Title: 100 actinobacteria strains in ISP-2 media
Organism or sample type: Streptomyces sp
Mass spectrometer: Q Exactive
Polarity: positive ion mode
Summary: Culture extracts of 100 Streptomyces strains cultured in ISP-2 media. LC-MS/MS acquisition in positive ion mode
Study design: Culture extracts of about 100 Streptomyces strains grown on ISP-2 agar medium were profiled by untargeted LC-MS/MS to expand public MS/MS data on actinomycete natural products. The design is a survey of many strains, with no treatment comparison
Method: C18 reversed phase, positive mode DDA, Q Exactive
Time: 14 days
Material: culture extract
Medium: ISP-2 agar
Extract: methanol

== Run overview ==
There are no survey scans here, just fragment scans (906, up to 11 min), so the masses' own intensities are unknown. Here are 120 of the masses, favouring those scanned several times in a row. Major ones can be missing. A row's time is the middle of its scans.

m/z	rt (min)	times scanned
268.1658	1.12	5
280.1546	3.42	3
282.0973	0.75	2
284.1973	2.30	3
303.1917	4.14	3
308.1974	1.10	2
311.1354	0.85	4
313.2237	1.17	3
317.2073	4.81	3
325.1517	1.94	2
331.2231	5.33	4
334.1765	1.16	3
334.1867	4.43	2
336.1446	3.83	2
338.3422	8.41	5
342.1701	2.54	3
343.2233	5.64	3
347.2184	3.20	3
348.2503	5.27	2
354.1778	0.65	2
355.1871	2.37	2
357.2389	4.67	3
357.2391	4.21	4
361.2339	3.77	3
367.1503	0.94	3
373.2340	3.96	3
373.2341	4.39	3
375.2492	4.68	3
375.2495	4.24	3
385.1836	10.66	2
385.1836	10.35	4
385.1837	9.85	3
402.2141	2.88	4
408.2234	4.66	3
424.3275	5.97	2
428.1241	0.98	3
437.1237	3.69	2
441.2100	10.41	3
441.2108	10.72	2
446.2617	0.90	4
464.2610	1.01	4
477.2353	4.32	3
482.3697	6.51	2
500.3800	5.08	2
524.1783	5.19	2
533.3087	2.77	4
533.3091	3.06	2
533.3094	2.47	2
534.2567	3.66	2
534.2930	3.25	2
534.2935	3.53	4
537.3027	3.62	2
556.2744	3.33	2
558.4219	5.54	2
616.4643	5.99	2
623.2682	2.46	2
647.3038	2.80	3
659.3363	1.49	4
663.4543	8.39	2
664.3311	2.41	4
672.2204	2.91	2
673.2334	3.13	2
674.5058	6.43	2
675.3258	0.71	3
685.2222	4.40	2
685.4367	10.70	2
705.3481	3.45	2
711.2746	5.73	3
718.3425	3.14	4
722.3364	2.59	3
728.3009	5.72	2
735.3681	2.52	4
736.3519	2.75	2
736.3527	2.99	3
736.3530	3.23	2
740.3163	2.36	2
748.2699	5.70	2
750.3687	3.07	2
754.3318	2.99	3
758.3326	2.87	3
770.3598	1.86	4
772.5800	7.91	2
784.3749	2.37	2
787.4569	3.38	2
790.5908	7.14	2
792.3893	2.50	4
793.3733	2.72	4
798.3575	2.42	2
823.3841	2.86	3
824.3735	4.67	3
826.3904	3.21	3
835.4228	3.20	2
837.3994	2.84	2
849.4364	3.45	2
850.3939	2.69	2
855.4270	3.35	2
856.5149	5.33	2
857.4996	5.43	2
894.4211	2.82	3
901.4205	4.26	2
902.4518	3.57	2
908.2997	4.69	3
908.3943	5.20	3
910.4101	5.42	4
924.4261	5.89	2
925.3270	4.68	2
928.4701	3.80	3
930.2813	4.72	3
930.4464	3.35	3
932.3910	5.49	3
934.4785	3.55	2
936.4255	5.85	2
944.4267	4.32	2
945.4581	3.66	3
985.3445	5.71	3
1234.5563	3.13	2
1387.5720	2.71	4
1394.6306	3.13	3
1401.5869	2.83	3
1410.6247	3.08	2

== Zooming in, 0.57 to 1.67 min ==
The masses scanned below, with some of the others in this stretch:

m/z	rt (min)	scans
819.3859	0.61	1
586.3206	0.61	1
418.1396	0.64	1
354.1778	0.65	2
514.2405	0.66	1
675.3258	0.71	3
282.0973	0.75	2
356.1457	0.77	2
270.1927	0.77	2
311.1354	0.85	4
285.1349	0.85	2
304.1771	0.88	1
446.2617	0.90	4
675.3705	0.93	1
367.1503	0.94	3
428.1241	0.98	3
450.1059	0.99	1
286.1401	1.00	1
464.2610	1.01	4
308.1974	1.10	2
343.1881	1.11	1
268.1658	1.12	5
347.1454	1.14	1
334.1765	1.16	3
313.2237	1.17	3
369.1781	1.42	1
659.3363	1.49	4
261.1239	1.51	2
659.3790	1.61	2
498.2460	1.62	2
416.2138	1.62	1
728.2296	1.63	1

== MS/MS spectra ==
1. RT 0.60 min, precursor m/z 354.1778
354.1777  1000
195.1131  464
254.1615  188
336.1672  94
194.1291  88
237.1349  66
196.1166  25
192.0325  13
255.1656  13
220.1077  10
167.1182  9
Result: Losses from the precursor: H2O to 336.1672.

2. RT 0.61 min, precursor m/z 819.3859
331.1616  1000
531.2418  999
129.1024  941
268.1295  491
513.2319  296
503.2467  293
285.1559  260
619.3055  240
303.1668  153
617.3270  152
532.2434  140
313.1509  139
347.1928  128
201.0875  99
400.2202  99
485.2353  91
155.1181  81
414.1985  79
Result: By mass alone: 155.1181 C8H15N2O+, 129.1024 C6H13N2O+.

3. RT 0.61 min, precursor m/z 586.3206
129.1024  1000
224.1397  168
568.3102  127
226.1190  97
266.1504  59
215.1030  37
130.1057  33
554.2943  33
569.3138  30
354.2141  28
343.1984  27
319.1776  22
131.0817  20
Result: Ion formula probably C25H44N7O9+. Another ion of the same compound would help confirm this.
Peak assignments:
  129.1024 C6H13N2O+
  224.1397 C11H18N3O2+
  226.1190 C10H16N3O3+
  266.1504 C13H20N3O3+
  568.3102 C25H42N7O8+ (H2O lost)

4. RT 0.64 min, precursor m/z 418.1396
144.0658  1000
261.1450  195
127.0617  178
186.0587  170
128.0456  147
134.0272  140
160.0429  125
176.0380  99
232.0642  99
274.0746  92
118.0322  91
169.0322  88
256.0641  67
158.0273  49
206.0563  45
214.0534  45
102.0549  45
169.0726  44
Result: Likely formula C15H23N5O7S ([M+H]+, ion C15H24N5O7S+).
Peak assignments:
  102.0549 C4H8NO2+
  118.0322 C4H8NOS+
  127.0617 C4H7N4O+
  128.0456 C4H6N3O2+
  134.0272 C4H8NO2S+
  144.0658 C6H10NO3+
  158.0273 C6H8NO2S+
  160.0429 C6H10NO2S+
  169.0322 C8H9O2S+
  169.0726 C6H9N4O2+
  176.0380 C6H10NO3S+
  186.0587 C8H12NO2S+
  206.0563 C9H8N3O3+
  214.0534 C9H12NO3S+
  232.0642 C9H14NO4S+
  261.1450 C11H21N2O5+
Chance of each structure for C15H23N5O7S [M+H]+:
  CC(=O)NC(CCSCC1OC(n2cnc(C(N)=O)c2N)C(O)C1O)C(=O)O (in silico) (19%)
  other (81%)

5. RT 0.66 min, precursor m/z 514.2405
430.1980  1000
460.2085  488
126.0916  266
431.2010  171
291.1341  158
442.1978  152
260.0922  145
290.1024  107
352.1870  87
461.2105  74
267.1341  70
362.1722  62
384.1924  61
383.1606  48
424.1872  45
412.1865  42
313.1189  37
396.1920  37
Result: Candidate ion formulas, none certain: C23H36N3O10+ 0.14. Losses from the precursor: 3 H2O to 460.2085. By mass alone: 126.0916 C7H12NO+.

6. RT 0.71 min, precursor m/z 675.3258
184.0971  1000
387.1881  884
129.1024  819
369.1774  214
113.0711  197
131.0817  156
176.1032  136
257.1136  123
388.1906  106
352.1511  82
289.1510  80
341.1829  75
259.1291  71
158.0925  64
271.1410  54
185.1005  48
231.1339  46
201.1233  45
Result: By mass alone: 131.0817 C5H11N2O2+, 129.1024 C6H13N2O+, 113.0711 C5H9N2O+.

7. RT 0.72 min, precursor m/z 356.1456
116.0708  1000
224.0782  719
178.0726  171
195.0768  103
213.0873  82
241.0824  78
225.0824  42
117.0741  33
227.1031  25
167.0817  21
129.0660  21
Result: Candidate ion formulas, none certain: C15H22N3O7+ 0.29. By mass alone: 116.0708 C5H10NO2+.

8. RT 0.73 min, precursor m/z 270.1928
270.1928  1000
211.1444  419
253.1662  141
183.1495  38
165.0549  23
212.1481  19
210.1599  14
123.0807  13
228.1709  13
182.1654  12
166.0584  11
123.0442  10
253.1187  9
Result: Likely formula C12H23N5O2 ([M+H]+, ion C12H24N5O2+).
Peak assignments:
  183.1495 C10H19N2O+ (C2H5N3O lost)
  211.1444 C11H19N2O2+ (CH5N3 lost)
  253.1662 C12H21N4O2+ (NH3 lost)
  270.1928 C12H24N5O2+ precursor
Chance of each structure for C12H23N5O2 [M+H]+:
  cyclo(L-Leu-Arg), CC(C)CC1NC(=O)C(CCCNC(=N)N)NC1=O (43%)
  CCC(C)C1NC(=O)C(CCCNC(=N)N)NC1=O (in silico) (4%)
  other (53%)

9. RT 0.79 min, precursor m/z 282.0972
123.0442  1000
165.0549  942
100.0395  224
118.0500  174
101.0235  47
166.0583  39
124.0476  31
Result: Likely formula C13H15NO6 ([M+H]+, ion C13H16NO6+).
Peak assignments:
  100.0395 C4H6NO2+
  101.0235 C4H5O3+
  118.0500 C4H8NO3+
  123.0442 C7H7O2+
  165.0549 C9H9O3+
Chance of each structure for C13H15NO6 [M+H]+:
  O=C(O)CCC(=O)NC(CC(=O)O)c1ccc(O)cc1 (in silico) (18%)
  other (82%)

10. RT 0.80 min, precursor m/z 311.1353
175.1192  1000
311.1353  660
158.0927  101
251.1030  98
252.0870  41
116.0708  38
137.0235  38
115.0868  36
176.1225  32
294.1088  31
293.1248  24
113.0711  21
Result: Likely formula C13H18N4O5 ([M+H]+, ion C13H19N4O5+). Class: Carboxylic acids and derivatives.
Peak assignments:
  158.0927 C6H12N3O2+
  175.1192 C6H15N4O2+
  251.1030 C12H15N2O4+ (CH4N2O lost)
  252.0870 C12H14NO5+ (CH5N3 lost)
  311.1353 C13H19N4O5+ precursor

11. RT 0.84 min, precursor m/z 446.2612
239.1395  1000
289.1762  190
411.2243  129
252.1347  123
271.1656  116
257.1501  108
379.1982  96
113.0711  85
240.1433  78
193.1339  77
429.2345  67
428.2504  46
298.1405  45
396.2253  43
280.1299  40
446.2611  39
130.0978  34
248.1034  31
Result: Likely formula C19H35N5O7 ([M+H]+, ion C19H36N5O7+).
Peak assignments:
  113.0711 C5H9N2O+
  193.1339 C11H17N2O+
  239.1395 C12H19N2O3+
  252.1347 C12H18N3O3+
  257.1501 C12H21N2O4+
  271.1656 C13H23N2O4+
  289.1762 C13H25N2O5+
  298.1405 C13H20N3O5+
  379.1982 C18H27N4O5+
  396.2253 C18H30N5O5+
  411.2243 C19H31N4O6+ (H2O + NH3 lost)
  428.2504 C19H34N5O6+ (H2O lost)
  429.2345 C19H33N4O7+ (NH3 lost)
  446.2611 C19H36N5O7+ precursor

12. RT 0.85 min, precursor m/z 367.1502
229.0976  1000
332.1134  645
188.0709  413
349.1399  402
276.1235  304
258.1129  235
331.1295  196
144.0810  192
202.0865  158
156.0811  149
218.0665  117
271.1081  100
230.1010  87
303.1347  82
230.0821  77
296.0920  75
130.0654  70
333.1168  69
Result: Likely 1-beta-D-Glucopyranosyl-L-tryptophan, NC(Cc1cn(C2OC(CO)C(O)C(O)C2O)c2ccccc12)C(=O)O or a close isomer (C17H22N2O7, [M+H]+).
Peak assignments:
  130.0654 C9H8N+
  144.0810 C10H10N+
  156.0811 C11H10N+
  188.0709 C11H10NO2+
  202.0865 C12H12NO2+
  218.0665 C8H12NO6+
  229.0976 C13H13N2O2+
  230.0821 C13H12NO3+
  258.1129 C15H16NO3+
  271.1081 C15H15N2O3+
  276.1235 C15H18NO4+ (C2H5NO3 lost)
  296.0920 C17H14NO4+
  303.1347 C16H19N2O4+ (CH2O2 + H2O lost)
  331.1295 C17H19N2O5+ (2 H2O lost)
  332.1134 C17H18NO6+ (H2O + NH3 lost)
  349.1399 C17H21N2O6+ (H2O lost)

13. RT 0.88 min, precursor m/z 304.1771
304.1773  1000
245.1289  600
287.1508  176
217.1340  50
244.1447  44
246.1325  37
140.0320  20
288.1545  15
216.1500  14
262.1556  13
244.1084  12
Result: Likely N=C(N)NCCCC1NC(=O)C(Cc2ccccc2)NC1=O or a close isomer (C15H21N5O2, [M+H]+). Class: Carboxylic acids and derivatives.
Peak assignments:
  217.1340 C13H17N2O+ (C2H5N3O lost)
  244.1447 C14H18N3O+ (CH4N2O lost)
  245.1289 C14H17N2O2+ (CH5N3 lost)
  287.1508 C15H19N4O2+ (NH3 lost)
  304.1773 C15H22N5O2+ precursor

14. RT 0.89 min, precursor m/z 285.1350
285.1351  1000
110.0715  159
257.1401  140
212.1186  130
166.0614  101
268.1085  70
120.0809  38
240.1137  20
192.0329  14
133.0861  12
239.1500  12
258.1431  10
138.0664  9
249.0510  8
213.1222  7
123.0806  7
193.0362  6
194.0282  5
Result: Tentatively CYCLO(-HIS-PHE), O=C1NC(Cc2cnc[nH]2)C(=O)NC1Cc1ccccc1 or a related isomer (C15H16N4O2, [M+H]+).
Peak assignments:
  110.0715 C5H8N3+
  120.0809 C8H10N+
  123.0806 C8H11O+
  138.0664 C6H8N3O+
  166.0614 C7H8N3O2+
  212.1186 C13H14N3+ (C2H3NO2 lost)
  240.1137 C14H14N3O+ (CH3NO lost)
  257.1401 C14H17N4O+ (CO lost)
  268.1085 C15H14N3O2+ (NH3 lost)
  285.1351 C15H17N4O2+ precursor

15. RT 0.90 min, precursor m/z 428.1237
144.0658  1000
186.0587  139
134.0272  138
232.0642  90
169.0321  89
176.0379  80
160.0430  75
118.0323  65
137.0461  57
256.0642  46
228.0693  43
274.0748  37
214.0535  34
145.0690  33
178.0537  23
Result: Likely formula C16H21N5O7S ([M+H]+, ion C16H22N5O7S+). Class: 5'-deoxyribonucleosides.
Peak assignments:
  118.0323 C4H8NOS+
  134.0272 C4H8NO2S+
  137.0461 C5H5N4O+
  144.0658 C6H10NO3+
  160.0430 C6H10NO2S+
  169.0321 C8H9O2S+
  176.0379 C6H10NO3S+
  186.0587 C8H12NO2S+
  228.0693 C10H14NO3S+
  256.0642 C11H14NO4S+
Chance of each structure for C16H21N5O7S [M+H]+:
  CC(=O)NC(CCSCC1OC(n2cnc3c(O)ncnc32)C(O)C1O)C(=O)O (in silico) (22%)
  other (78%)

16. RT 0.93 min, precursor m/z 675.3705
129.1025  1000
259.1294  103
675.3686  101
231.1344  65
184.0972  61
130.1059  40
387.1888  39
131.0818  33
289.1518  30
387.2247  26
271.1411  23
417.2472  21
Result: Candidate ion formulas, none certain: C32H55N2O13+ 0.09. By mass alone: 129.1025 C6H13N2O+.

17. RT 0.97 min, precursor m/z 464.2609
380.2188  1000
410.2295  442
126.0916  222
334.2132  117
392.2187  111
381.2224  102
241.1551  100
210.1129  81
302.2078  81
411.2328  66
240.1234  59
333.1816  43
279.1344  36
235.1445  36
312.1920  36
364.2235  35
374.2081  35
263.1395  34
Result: Likely formula C20H37N3O9 ([M+H]+, ion C20H38N3O9+).
Peak assignments:
  126.0916 C7H12NO+
  210.1129 C11H16NO3+
  240.1234 C12H18NO4+
  241.1551 C12H21N2O3+
  302.2078 C14H28N3O4+
  333.1816 C18H25N2O4+
  334.2132 C18H28N3O3+
  380.2188 C19H30N3O5+
  392.2187 C20H30N3O5+
  410.2295 C20H32N3O6+ (3 H2O lost)

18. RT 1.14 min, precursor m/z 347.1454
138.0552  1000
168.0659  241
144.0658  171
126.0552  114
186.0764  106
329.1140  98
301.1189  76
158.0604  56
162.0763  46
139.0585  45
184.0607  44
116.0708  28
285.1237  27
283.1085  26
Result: Likely (NAM)-A, CC(=O)NC1C(O)OC(CO)C(O)C1OC(C)C(=O)NC(C)C(=O)O or a close isomer (C14H24N2O9, [M+H-H2O]+).
Peak assignments:
  126.0552 C6H8NO2+
  138.0552 C7H8NO2+
  144.0658 C6H10NO3+
  158.0604 C10H8NO+
  162.0763 C6H12NO4+
  168.0659 C8H10NO3+
  184.0607 C8H10NO4+
  186.0764 C8H12NO4+
Chance of each structure for C14H24N2O9 [M+H-H2O]+:
  (NAM)-A, CC(=O)NC1C(O)OC(CO)C(O)C1OC(C)C(=O)NC(C)C(=O)O (50%)
  other (50%)

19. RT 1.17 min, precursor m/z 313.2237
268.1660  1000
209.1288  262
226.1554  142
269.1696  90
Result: Candidate ion formulas, none certain: C15H29N4O3+ 0.61. Top candidate: [M+H]+ of C15H28N4O3. Assuming C15H29N4O3+: peaks explained: 268.1660 C13H22N3O3+, 226.1554 C11H20N3O2+, 209.1288 C11H17N2O2+. Losses from the precursor: C2H7N to 268.1660.

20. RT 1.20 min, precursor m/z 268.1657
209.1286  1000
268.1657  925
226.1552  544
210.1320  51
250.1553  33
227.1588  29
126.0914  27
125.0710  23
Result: Composition C13H22N3O3+; not identified further.
Peak assignments:
  209.1286 C11H17N2O2+ (C2H5NO lost)
  226.1552 C11H20N3O2+ (C2H2O lost)
  268.1657 C13H22N3O3+ precursor

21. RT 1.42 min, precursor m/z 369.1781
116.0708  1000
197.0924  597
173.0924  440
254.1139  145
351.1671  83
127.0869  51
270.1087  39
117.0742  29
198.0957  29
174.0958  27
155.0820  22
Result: Ion formula probably C16H25N4O6+.
Peak assignments:
  116.0708 C5H10NO2+
  127.0869 C6H11N2O+
  173.0924 C7H13N2O3+
  197.0924 C9H13N2O3+
  254.1139 C11H16N3O4+
  351.1671 C16H23N4O5+ (H2O lost)

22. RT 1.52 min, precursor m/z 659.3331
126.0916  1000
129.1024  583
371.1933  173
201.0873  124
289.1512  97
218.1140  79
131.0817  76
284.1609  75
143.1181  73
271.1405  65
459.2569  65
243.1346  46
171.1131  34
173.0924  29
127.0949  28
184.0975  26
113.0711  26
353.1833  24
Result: By mass alone: 143.1181 C7H15N2O+, 131.0817 C5H11N2O2+, 129.1024 C6H13N2O+, 126.0916 C7H12NO+.

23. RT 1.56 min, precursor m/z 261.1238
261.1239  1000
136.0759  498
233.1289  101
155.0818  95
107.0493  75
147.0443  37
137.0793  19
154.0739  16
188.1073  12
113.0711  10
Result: Tentative: cyclo(tyrosyl-prolyl) (C14H16N2O3, [M+H]+), O=C1C(Cc2ccc(O)cc2)N=C(O)C2CCCN12, or a close isomer.
Peak assignments:
  107.0493 C7H7O+
  113.0711 C5H9N2O+
  136.0759 C8H10NO+
  147.0443 C9H7O2+
  155.0818 C7H11N2O2+
  188.1073 C12H14NO+ (C2H3NO2 lost)
  233.1289 C13H17N2O2+ (CO lost)
  261.1239 C14H17N2O3+ precursor

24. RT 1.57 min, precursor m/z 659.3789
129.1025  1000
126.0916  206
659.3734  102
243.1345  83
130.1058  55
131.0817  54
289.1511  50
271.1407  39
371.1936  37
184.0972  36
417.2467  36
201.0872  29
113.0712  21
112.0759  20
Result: By mass alone: 131.0817 C5H11N2O2+, 129.1025 C6H13N2O+, 126.0916 C7H12NO+.

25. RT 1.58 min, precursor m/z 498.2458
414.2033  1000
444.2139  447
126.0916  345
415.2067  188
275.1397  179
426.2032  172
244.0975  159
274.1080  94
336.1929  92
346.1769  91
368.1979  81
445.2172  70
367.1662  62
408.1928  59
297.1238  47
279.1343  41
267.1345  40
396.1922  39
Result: Losses from the precursor: 3 H2O to 444.2139. By mass alone: 126.0916 C7H12NO+.

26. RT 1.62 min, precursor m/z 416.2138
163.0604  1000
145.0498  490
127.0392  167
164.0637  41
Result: Likely formula C16H30O11 ([M+NH4]+, ion C16H34NO11+).
Peak assignments:
  127.0392 C6H7O3+
  145.0498 C6H9O4+
  163.0604 C6H11O5+
Chance of each structure for C16H30O11 [M+NH4]+:
  CCCCOC1OC(CO)C(OC2OC(CO)C(O)C(O)C2O)C(O)C1O (9%)
  CC(C)(C)OC1OC(COC2OC(CO)C(O)C(O)C2O)C(O)C(O)C1O (4%)
  other (87%)

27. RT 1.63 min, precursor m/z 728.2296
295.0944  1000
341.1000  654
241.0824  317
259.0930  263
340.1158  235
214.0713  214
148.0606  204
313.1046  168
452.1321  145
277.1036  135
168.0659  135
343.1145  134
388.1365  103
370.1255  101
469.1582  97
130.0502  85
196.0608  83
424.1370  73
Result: Likely formula C30H33N9O13 ([M+H]+, ion C30H34N9O13+). This scan alone may not settle the call.
Peak assignments:
  130.0502 C5H8NO3+
  148.0606 C5H10NO4+
  168.0659 C8H10NO3+
Chance of each structure for C30H33N9O13 [M+H]+:
  Nc1nc2ncc(CN(C=O)c3ccc(C(=O)NC(CCC(=O)NC(CCC(=O)NC(CCC(=O)O)C(=O)O)C(=O)O)C(=O)O)cc3)nc2c(=O)[nH]1 (11%)
  other (89%)

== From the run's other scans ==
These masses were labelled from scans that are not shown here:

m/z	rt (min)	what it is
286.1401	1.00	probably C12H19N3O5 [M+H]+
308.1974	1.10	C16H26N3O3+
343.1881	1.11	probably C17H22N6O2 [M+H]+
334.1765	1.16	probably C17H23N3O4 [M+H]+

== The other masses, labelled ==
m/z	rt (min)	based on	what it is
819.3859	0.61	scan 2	unlabelled
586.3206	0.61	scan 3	tentatively C25H44N7O9+
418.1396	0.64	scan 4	probably C15H23N5O7S [M+H]+
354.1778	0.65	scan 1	unlabelled
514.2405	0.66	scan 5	unlabelled
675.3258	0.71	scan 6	unlabelled
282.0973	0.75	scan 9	probably C13H15NO6 [M+H]+
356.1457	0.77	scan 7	unlabelled
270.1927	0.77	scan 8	probably C12H23N5O2 [M+H]+
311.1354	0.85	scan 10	probably C13H18N4O5 [M+H]+
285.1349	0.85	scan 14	tentatively CYCLO(-HIS-PHE) or an isomer, C15H16N4O2 [M+H]+
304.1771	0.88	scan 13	likely N=C(N)NCCCC1NC(=O)C(Cc2ccccc2)NC1=O or an isomer, C15H21N5O2 [M+H]+
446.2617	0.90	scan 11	probably C19H35N5O7 [M+H]+
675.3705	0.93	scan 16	unlabelled
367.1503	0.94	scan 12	likely 1-beta-D-Glucopyranosyl-L-tryptophan or an isomer, C17H22N2O7 [M+H]+
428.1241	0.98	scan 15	probably C16H21N5O7S [M+H]+
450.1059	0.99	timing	probably [M+Na]+ of the molecule that gives 428.1241 (C16H21N5O7S)
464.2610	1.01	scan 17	probably C20H37N3O9 [M+H]+
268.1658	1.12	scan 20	C13H22N3O3+
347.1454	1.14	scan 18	likely (NAM)-A or an isomer, C14H24N2O9 [M+H-H2O]+
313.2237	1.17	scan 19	unlabelled
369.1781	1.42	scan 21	tentatively C16H25N4O6+
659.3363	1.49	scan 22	unlabelled
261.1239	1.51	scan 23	tentatively cyclo(tyrosyl-prolyl) or an isomer, C14H16N2O3 [M+H]+
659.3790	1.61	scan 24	unlabelled
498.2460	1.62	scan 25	unlabelled
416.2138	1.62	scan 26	probably C16H30O11 [M+NH4]+
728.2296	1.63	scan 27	probably C30H33N9O13 [M+H]+

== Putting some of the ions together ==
- At 0.98 min, 2 masses probably come from one molecule, C16H21N5O7S: 428.1241 [M+H]+ and 450.1059 [M+Na]+.